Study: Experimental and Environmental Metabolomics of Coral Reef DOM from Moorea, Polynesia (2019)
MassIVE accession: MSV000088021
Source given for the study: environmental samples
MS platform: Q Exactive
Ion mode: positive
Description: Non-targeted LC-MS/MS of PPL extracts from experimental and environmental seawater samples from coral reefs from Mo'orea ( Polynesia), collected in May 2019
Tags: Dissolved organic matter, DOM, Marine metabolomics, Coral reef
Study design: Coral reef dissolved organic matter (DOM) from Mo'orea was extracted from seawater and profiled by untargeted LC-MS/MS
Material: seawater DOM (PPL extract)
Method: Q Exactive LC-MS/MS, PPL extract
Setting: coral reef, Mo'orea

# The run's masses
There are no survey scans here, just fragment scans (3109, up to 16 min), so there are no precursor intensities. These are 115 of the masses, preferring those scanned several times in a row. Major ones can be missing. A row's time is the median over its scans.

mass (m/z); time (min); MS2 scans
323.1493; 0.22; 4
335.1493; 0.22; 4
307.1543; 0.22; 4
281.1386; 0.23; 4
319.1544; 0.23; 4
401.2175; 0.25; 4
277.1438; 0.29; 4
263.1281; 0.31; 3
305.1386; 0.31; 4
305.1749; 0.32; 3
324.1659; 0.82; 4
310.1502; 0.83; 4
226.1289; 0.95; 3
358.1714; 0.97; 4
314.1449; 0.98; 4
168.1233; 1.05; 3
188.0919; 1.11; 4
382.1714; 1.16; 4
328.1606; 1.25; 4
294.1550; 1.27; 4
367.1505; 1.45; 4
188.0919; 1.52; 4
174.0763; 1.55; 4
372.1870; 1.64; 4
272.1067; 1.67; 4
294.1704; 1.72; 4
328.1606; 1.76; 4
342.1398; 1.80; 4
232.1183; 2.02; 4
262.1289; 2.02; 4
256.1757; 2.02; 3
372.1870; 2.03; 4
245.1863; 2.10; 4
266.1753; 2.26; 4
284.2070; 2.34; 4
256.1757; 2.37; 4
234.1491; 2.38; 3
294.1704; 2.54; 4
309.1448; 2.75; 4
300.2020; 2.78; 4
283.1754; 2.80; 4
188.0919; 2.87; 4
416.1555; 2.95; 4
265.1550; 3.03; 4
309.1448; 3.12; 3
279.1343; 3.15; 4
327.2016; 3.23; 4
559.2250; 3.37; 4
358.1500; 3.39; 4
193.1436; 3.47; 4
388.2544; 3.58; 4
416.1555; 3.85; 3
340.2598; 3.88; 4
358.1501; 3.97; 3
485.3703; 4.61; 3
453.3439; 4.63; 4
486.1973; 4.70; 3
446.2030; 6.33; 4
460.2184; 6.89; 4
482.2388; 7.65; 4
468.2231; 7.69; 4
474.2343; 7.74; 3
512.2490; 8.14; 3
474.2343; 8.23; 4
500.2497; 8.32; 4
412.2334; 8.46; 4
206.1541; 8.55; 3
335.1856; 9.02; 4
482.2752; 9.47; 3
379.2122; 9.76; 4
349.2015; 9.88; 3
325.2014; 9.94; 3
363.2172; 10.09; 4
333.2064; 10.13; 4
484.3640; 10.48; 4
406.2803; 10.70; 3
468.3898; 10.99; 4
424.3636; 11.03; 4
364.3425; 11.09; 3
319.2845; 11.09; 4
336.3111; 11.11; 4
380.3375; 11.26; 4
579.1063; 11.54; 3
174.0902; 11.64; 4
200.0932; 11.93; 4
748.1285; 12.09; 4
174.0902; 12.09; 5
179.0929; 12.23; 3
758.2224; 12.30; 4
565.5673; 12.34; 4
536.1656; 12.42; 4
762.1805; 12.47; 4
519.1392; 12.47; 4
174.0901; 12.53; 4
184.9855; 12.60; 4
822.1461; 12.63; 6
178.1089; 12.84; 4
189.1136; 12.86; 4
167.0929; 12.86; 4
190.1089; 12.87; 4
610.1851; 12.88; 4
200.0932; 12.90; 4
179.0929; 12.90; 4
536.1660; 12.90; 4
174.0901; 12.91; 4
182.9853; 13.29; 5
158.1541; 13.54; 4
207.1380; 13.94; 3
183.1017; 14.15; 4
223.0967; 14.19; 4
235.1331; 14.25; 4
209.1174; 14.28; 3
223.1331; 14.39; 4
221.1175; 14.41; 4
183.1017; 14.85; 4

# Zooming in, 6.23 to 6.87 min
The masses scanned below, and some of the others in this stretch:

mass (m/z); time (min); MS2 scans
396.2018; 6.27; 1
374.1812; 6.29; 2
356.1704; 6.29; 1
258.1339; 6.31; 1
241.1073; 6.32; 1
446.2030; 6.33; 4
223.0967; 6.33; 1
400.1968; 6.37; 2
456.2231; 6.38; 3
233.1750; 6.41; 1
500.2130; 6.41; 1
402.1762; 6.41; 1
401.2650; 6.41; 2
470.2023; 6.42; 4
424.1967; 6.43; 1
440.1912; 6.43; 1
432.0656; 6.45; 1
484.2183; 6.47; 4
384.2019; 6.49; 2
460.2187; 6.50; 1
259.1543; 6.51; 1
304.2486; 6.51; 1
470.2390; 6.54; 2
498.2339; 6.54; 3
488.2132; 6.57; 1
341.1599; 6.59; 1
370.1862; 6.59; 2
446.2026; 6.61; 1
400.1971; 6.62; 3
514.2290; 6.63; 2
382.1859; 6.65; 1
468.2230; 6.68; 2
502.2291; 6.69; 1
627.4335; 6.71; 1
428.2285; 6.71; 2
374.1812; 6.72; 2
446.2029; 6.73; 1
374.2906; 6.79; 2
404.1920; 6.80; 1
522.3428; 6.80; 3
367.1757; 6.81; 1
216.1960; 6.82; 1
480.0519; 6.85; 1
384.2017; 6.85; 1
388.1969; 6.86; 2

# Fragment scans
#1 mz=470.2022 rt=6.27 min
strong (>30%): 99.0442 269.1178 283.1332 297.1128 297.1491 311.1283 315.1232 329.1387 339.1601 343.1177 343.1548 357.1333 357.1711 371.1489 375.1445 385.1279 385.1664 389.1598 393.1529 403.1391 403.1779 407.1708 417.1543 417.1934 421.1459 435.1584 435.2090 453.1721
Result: Ion C22H32NO10+, likely [M+NH4]+ of C22H28O10; structure open. Confidence 0.95.
Annotated peaks:
  99.0442 C5H7O2+
  297.1491 C19H21O3+
  311.1283 C19H19O4+
  329.1387 C19H21O5+
  339.1601 C21H23O4+
  343.1177 C19H19O6+
  343.1548 C20H23O5+
  357.1333 C20H21O6+
  357.1711 C21H25O5+
  371.1489 C21H23O6+
  375.1445 C20H23O7+
  385.1279 C21H21O7+
  389.1598 C21H25O7+
  403.1391 C21H23O8+
  407.1708 C21H27O8+ loss of CH5NO2
  417.1543 C22H25O8+ loss of 2 H2O + NH3

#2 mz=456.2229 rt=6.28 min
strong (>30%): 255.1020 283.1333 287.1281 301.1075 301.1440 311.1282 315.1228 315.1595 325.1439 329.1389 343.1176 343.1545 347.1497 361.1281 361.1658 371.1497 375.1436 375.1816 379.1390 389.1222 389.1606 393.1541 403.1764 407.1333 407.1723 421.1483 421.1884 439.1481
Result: Ion C22H34NO9+, likely [M+NH4]+ of C22H30O9; structure open. Confidence 0.98.
Annotated peaks:
  311.1282 C19H19O4+
  315.1595 C19H23O4+
  325.1439 C20H21O4+
  329.1389 C19H21O5+
  343.1176 C19H19O6+
  343.1545 C20H23O5+
  347.1497 C19H23O6+
  361.1281 C19H21O7+
  361.1658 C20H25O6+
  371.1497 C21H23O6+
  375.1436 C20H23O7+
  375.1816 C21H27O6+
  379.1390 C19H23O8+
  389.1606 C21H25O7+
  393.1541 C20H25O8+
  403.1764 C22H27O7+ loss of 2 H2O + NH3

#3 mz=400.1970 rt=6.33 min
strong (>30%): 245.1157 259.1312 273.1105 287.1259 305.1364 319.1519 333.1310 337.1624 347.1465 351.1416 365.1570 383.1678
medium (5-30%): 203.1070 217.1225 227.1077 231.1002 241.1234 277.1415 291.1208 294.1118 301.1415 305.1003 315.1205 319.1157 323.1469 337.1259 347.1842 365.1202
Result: Composition C19H30NO8+; not identified further. A better scan would help confirm this.

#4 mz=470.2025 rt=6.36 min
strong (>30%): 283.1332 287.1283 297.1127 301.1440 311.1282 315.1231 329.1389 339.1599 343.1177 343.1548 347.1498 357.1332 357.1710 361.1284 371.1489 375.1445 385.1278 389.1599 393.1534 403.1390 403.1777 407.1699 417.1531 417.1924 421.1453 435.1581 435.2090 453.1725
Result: Ion C22H32NO10+, likely [M+NH4]+ of C22H28O10; structure open. Confidence 0.95.
Annotated peaks:
  287.1283 C17H19O4+
  301.1440 C18H21O4+
  311.1282 C19H19O4+
  329.1389 C19H21O5+
  339.1599 C21H23O4+
  343.1177 C19H19O6+
  343.1548 C20H23O5+
  347.1498 C19H23O6+
  357.1332 C20H21O6+
  357.1710 C21H25O5+
  361.1284 C19H21O7+
  371.1489 C21H23O6+
  375.1445 C20H23O7+
  385.1278 C21H21O7+
  389.1599 C21H25O7+
  403.1390 C21H23O8+
  407.1699 C21H27O8+ loss of CH5NO2

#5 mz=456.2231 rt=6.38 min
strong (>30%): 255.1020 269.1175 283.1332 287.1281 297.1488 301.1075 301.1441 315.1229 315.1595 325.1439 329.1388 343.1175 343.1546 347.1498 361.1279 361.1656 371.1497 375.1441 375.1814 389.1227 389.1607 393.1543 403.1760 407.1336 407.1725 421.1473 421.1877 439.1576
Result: Ion C22H34NO9+, likely [M+NH4]+ of C22H30O9; structure open. Confidence 0.97.
Annotated peaks:
  297.1488 C19H21O3+
  315.1595 C19H23O4+
  325.1439 C20H21O4+
  329.1388 C19H21O5+
  343.1175 C19H19O6+
  343.1546 C20H23O5+
  347.1498 C19H23O6+
  361.1279 C19H21O7+
  361.1656 C20H25O6+
  371.1497 C21H23O6+
  375.1441 C20H23O7+
  375.1814 C21H27O6+
  389.1607 C21H25O7+
  393.1543 C20H25O8+
  403.1760 C22H27O7+ loss of 2 H2O + NH3

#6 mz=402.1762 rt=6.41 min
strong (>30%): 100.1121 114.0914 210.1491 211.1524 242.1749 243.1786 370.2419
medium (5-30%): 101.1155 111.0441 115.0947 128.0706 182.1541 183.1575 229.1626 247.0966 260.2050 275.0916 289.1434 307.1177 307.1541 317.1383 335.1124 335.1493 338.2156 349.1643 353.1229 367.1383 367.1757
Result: Ion formula probably C18H28NO9+.

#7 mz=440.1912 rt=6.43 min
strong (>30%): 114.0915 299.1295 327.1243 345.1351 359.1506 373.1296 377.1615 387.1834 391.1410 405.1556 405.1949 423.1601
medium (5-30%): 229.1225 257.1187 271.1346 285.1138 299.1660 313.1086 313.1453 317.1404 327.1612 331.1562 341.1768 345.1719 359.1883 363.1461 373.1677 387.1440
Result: Composition C21H30NO9+; not identified further.

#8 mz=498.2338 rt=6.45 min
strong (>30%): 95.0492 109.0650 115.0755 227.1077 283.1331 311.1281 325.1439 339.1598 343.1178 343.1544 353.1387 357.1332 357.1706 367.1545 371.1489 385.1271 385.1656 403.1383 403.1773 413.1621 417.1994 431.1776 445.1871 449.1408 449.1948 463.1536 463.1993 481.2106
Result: Composition C24H36NO10+; not identified further. Confidence 0.97.
Annotated peaks:
  95.0492 C6H7O+
  109.0650 C7H9O+
  115.0755 C6H11O2+
  227.1077 C15H15O2+
  339.1598 C21H23O4+
  353.1387 C21H21O5+
  357.1706 C21H25O5+
  367.1545 C22H23O5+
  371.1489 C21H23O6+
  385.1656 C22H25O6+
  403.1383 C21H23O8+
  417.1994 C19H31NO9+•
  445.1871 C24H29O8+ loss of 2 H2O + NH3

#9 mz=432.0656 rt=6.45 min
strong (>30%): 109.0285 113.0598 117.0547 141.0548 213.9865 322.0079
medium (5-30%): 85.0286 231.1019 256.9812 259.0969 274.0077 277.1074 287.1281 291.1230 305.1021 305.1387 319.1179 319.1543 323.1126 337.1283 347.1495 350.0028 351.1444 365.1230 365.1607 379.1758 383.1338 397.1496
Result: Low-mass fragments fit 141.0548 C7H9O3+, 117.0547 C5H9O3+, 113.0598 C6H9O2+, 109.0285 C6H5O2+, 85.0286 C4H5O2+.

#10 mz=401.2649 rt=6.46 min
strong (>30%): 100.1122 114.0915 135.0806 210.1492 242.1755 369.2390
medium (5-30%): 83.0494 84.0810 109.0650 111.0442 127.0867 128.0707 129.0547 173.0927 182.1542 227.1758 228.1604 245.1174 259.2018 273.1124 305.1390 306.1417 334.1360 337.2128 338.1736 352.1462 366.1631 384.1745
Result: Tentatively COC(=O)CCCCC(=O)NCCCCCCNC(=O)CCCCC(=O)OC or a related isomer (C20H36N2O6, [M+H]+). Confidence 0.51.
Annotated peaks:
  83.0494 C5H7O+
  84.0810 C5H10N+
  100.1122 C6H14N+
  109.0650 C7H9O+
  111.0442 C6H7O2+
  114.0915 C6H12NO+
  127.0867 C6H11N2O+
  128.0707 C6H10NO2+
  129.0547 C6H9O3+
  135.0806 C9H11O+
  173.0927 C7H13N2O3+
  182.1542 C11H20NO+
  210.1492 C12H20NO2+
  227.1758 C12H23N2O2+
  228.1604 C12H22NO3+
  242.1755 C13H24NO3+
  259.2018 C13H27N2O3+
  337.2128 C18H29N2O4+
  369.2390 C19H33N2O5+ loss of CH4O

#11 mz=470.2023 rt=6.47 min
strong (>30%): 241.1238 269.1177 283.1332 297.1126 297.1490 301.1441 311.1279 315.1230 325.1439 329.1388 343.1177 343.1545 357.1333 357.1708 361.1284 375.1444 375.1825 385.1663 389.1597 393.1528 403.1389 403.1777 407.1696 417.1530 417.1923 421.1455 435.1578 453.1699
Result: Ion C22H32NO10+, likely [M+NH4]+ of C22H28O10; structure open. Confidence 0.95.
Annotated peaks:
  297.1490 C19H21O3+
  301.1441 C18H21O4+
  311.1279 C19H19O4+
  325.1439 C20H21O4+
  329.1388 C19H21O5+
  343.1177 C19H19O6+
  343.1545 C20H23O5+
  357.1333 C20H21O6+
  357.1708 C21H25O5+
  361.1284 C19H21O7+
  375.1444 C20H23O7+
  389.1597 C21H25O7+
  403.1389 C21H23O8+
  407.1696 C21H27O8+ loss of CH5NO2

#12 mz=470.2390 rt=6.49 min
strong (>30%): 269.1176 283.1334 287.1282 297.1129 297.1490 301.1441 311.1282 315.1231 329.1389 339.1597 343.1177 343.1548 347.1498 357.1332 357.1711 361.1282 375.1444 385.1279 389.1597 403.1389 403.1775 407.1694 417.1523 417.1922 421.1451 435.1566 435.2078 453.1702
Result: Ion C23H36NO9+, likely [M+NH4]+ of C23H32O9; structure open.

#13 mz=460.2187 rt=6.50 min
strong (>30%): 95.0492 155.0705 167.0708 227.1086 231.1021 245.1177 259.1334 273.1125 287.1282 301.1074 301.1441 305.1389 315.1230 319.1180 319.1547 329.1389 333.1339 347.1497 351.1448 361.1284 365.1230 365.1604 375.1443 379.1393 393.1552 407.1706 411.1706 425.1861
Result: Ion C21H34NO10+, likely [M+NH4]+ of C21H30O10; structure open. Confidence 0.88.
Annotated peaks:
  95.0492 C6H7O+
  155.0705 C8H11O3+
  167.0708 C9H11O3+
  231.1021 C14H15O3+
  245.1177 C15H17O3+
  301.1441 C18H21O4+
  315.1230 C18H19O5+
  319.1547 C18H23O5+
  329.1389 C19H21O5+
  333.1339 C18H21O6+
  347.1497 C19H23O6+
  351.1448 C18H23O7+
  361.1284 C19H21O7+
  365.1230 C18H21O8+
  365.1604 C19H25O7+
  375.1443 C20H23O7+
  379.1393 C19H23O8+
  393.1552 C20H25O8+
  407.1706 C21H27O8+ loss of 2 H2O + NH3

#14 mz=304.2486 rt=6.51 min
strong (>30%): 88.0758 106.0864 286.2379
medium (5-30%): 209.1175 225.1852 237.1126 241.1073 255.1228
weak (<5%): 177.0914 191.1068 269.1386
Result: Ion C16H34NO4+, likely [M+H]+ of C16H33NO4; structure open. Confidence 0.96.
Annotated peaks:
  88.0758 C4H10NO+
  106.0864 C4H12NO2+
  225.1852 C14H25O2+
  286.2379 C16H32NO3+ loss of H2O
Ranked candidates for C16H33NO4 [M+H]+:
  O=C(CCCCCCCCCCCO)N(CCO)CCO (in silico), p=0.11
  O=C(CCCCCCCCCCCO)OCCNCCO (in silico), p=0.03
  not listed, p=0.86

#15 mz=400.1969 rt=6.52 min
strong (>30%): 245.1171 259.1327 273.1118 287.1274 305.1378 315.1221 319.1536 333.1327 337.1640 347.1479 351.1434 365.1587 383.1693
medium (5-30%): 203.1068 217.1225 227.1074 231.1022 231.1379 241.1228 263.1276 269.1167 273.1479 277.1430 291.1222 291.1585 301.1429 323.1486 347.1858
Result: Ion C19H30NO8+, likely [M+NH4]+ of C19H26O8; structure open. Confidence 0.99.
Annotated peaks:
  203.1068 C13H15O2+
  217.1225 C14H17O2+
  231.1379 C15H19O2+
  241.1228 C16H17O2+
  259.1327 C16H19O3+
  263.1276 C15H19O4+
  269.1167 C17H17O3+
  273.1118 C16H17O4+
  277.1430 C16H21O4+
  287.1274 C17H19O4+
  291.1222 C16H19O5+
  301.1429 C18H21O4+
  305.1378 C17H21O5+
  319.1536 C18H23O5+
  323.1486 C17H23O6+ loss of C2H7NO2
  333.1327 C18H21O6+
  337.1640 C18H25O6+ loss of CH5NO2
  351.1434 C18H23O7+

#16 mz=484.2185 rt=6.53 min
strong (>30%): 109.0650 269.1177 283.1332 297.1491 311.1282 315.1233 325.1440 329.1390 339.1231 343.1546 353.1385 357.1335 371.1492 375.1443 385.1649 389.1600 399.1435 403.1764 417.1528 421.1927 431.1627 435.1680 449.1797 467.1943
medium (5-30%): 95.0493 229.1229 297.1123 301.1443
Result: Ion C23H34NO10+, likely [M+NH4]+ of C23H30O10; structure open. Confidence 0.95.
Annotated peaks:
  95.0493 C6H7O+
  109.0650 C7H9O+
  229.1229 C15H17O2+
  301.1443 C18H21O4+
  325.1440 C20H21O4+
  339.1231 C20H19O5+
  343.1546 C20H23O5+
  353.1385 C21H21O5+
  357.1335 C20H21O6+
  371.1492 C21H23O6+
  375.1443 C20H23O7+
  385.1649 C22H25O6+
  389.1600 C21H25O7+
  399.1435 C22H23O7+
  403.1764 C22H27O7+

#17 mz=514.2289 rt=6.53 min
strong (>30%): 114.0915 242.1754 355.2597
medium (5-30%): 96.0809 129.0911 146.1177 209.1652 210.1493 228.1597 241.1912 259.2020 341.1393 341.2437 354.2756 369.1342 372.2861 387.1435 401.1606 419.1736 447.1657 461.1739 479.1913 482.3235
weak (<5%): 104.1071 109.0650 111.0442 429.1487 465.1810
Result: Composition C24H36NO11+; not identified further. A better scan would help confirm this. Confidence 0.97.
Annotated peaks:
  109.0650 C7H9O+
  111.0442 C6H7O2+
  129.0911 C7H13O2+
  210.1493 C12H20NO2+
  228.1597 C12H22NO3+
  242.1754 C13H24NO3+
  369.1342 C21H21O6+
  387.1435 C21H23O7+
  401.1606 C22H25O7+
  447.1657 C23H27O9+
  479.1913 C24H31O10+ loss of H2O + NH3

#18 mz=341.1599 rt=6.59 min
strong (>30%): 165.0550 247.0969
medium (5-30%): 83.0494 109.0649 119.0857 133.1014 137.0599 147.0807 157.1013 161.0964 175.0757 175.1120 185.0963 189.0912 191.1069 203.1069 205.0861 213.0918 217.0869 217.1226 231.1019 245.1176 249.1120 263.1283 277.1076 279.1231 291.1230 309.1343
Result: Ion C17H25O7+, likely [M+H]+ of C17H24O7; structure open. Confidence 0.98.
Annotated peaks:
  83.0494 C5H7O+
  109.0649 C7H9O+
  119.0857 C9H11+
  133.1014 C10H13+
  137.0599 C8H9O2+
  147.0807 C10H11O+
  157.1013 C12H13+
  161.0964 C11H13O+
  165.0550 C9H9O3+
  175.0757 C11H11O2+
  175.1120 C12H15O+
  185.0963 C13H13O+
  189.0912 C12H13O2+
  191.1069 C12H15O2+
  203.1069 C13H15O2+
  205.0861 C12H13O3+
  213.0918 C14H13O2+
  217.1226 C14H17O2+
  231.1019 C14H15O3+
  245.1176 C15H17O3+
  247.0969 C14H15O4+
  249.1120 C14H17O4+ loss of C3H8O3
  263.1283 C15H19O4+ loss of C2H6O3
  277.1076 C15H17O5+
  279.1231 C15H19O5+ loss of C2H6O2
  291.1230 C16H19O5+
  309.1343 C16H21O6+ loss of CH4O

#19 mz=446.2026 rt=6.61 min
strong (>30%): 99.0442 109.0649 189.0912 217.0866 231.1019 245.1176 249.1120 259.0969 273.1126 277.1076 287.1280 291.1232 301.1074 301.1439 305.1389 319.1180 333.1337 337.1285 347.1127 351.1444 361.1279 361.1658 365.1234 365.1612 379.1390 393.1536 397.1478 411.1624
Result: Ion C20H32NO10+, likely [M+NH4]+ of C20H28O10; structure open. Confidence 0.89.
Annotated peaks:
  99.0442 C5H7O2+
  109.0649 C7H9O+
  189.0912 C12H13O2+
  217.0866 C13H13O3+
  231.1019 C14H15O3+
  245.1176 C15H17O3+
  249.1120 C14H17O4+
  287.1280 C17H19O4+
  301.1074 C17H17O5+
  301.1439 C18H21O4+
  305.1389 C17H21O5+
  319.1180 C17H19O6+
  333.1337 C18H21O6+
  337.1285 C17H21O7+
  347.1127 C18H19O7+
  351.1444 C18H23O7+
  361.1279 C19H21O7+
  365.1234 C18H21O8+
  379.1390 C19H23O8+

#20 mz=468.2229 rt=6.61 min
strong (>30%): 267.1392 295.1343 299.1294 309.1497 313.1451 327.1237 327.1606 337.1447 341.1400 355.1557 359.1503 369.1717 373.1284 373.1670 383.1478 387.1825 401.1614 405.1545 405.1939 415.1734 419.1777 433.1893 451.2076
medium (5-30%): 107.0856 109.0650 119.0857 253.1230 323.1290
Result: Ion C23H34NO9+, likely [M+NH4]+ of C23H30O9; structure open.

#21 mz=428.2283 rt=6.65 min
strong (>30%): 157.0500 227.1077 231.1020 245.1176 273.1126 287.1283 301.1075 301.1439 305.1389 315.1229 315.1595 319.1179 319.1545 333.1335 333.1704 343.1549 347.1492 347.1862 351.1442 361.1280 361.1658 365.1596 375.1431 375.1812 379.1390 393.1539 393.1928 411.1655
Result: Ion C21H34NO8+, likely [M+NH4]+ of C21H30O8; structure open. Confidence 0.96.
Annotated peaks:
  157.0500 C7H9O4+
  227.1077 C15H15O2+
  231.1020 C14H15O3+
  301.1439 C18H21O4+
  315.1229 C18H19O5+
  315.1595 C19H23O4+
  319.1545 C18H23O5+
  333.1335 C18H21O6+
  333.1704 C19H25O5+
  343.1549 C20H23O5+
  347.1492 C19H23O6+
  347.1862 C20H27O5+
  351.1442 C18H23O7+
  361.1658 C20H25O6+
  365.1596 C19H25O7+
  375.1812 C21H27O6+ loss of 2 H2O + NH3

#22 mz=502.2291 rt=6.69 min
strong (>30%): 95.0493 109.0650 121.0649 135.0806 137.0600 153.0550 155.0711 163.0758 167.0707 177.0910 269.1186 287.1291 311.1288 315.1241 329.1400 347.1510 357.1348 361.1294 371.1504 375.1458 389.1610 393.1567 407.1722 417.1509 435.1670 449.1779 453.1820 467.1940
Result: Ion formula probably C23H36NO11+. Confidence 0.56.
Annotated peaks:
  95.0493 C6H7O+
  109.0650 C7H9O+
  121.0649 C8H9O+
  135.0806 C9H11O+
  137.0600 C8H9O2+
  153.0550 C8H9O3+
  155.0711 C8H11O3+
  163.0758 C10H11O2+
  167.0707 C9H11O3+
  177.0910 C11H13O2+
  269.1186 C17H17O3+
  357.1348 C20H21O6+
  371.1504 C21H23O6+
  389.1610 C21H25O7+

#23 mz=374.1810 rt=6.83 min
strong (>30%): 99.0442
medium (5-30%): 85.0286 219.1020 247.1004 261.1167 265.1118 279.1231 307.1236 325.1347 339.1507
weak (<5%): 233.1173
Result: Ion C17H28NO8+, likely [M+NH4]+ of C17H24O8; structure open. A better scan would help confirm this. Confidence 0.89.
Annotated peaks:
  85.0286 C4H5O2+
  99.0442 C5H7O2+
  233.1173 C14H17O3+
  279.1231 C15H19O5+

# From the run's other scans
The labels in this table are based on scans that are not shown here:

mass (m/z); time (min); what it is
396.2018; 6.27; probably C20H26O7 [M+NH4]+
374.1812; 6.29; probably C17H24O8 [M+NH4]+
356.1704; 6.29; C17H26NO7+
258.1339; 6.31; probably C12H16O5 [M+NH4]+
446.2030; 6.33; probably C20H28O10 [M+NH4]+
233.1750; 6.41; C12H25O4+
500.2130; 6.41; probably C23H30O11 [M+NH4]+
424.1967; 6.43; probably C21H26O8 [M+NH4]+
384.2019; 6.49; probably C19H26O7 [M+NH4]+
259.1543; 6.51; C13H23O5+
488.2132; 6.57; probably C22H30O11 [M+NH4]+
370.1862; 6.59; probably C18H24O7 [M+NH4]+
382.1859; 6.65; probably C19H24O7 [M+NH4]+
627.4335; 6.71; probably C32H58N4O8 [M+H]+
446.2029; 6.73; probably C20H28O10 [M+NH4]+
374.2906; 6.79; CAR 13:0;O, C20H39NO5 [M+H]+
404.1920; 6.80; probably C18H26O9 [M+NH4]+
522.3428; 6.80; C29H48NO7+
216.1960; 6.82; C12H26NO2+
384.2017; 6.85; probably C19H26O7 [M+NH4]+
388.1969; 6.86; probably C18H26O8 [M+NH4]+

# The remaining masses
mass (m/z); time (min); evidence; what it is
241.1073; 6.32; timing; probably [M+H]+ of the molecule that gives 258.1339 (C12H16O5)
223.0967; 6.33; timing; probably [M+H-H2O]+ of the molecule that gives 258.1339 (C12H16O5)
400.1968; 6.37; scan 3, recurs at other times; probably C19H30NO8+ (perhaps background, or a peak's tail)
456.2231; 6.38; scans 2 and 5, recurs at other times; probably C22H30O9 [M+NH4]+ (perhaps background, or a peak's tail)
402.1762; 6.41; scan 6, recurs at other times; tentatively C18H28NO9+ (perhaps background, or a peak's tail)
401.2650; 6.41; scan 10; tentatively COC(=O)CCCCC(=O)NCCCCCCNC(=O)CCCCC(=O)OC or an isomer, C20H36N2O6 [M+H]+, usually a lab contaminant
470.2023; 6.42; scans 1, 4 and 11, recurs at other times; probably C22H28O10 [M+NH4]+ (perhaps background, or a peak's tail)
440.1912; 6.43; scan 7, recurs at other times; probably C21H30NO9+ (perhaps background, or a peak's tail)
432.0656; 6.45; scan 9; unassigned
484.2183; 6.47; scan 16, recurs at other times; probably C23H30O10 [M+NH4]+ (perhaps background, or a peak's tail)
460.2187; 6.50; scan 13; probably C21H30O10 [M+NH4]+
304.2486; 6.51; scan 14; probably C16H33NO4 [M+H]+
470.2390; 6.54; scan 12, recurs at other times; probably C23H32O9 [M+NH4]+ (perhaps background, or a peak's tail)
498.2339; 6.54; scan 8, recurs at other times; C24H36NO10+ (perhaps background, or a peak's tail)
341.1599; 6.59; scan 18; probably C17H24O7 [M+H]+
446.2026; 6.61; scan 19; probably C20H28O10 [M+NH4]+
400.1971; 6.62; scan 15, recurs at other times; probably C19H26O8 [M+NH4]+ (perhaps background, or a peak's tail)
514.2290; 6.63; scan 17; probably C24H36NO11+
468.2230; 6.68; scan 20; probably C23H30O9 [M+NH4]+
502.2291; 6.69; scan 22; tentatively C23H36NO11+
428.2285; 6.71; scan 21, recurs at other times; probably C21H30O8 [M+NH4]+ (perhaps background, or a peak's tail)
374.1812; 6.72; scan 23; probably C17H24O8 [M+NH4]+
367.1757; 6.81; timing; probably [M+H]+ of the molecule that gives 384.2017 (C19H26O7)
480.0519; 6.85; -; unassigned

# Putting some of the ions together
- At 6.31 min, 3 masses probably come from one molecule, C12H16O5: 258.1339 [M+NH4]+, 241.1073 [M+H]+ and 223.0967 [M+H-H2O]+.
- At 6.85 min, 2 masses probably come from one molecule, C19H26O7: 384.2017 [M+NH4]+ and 367.1757 [M+H]+.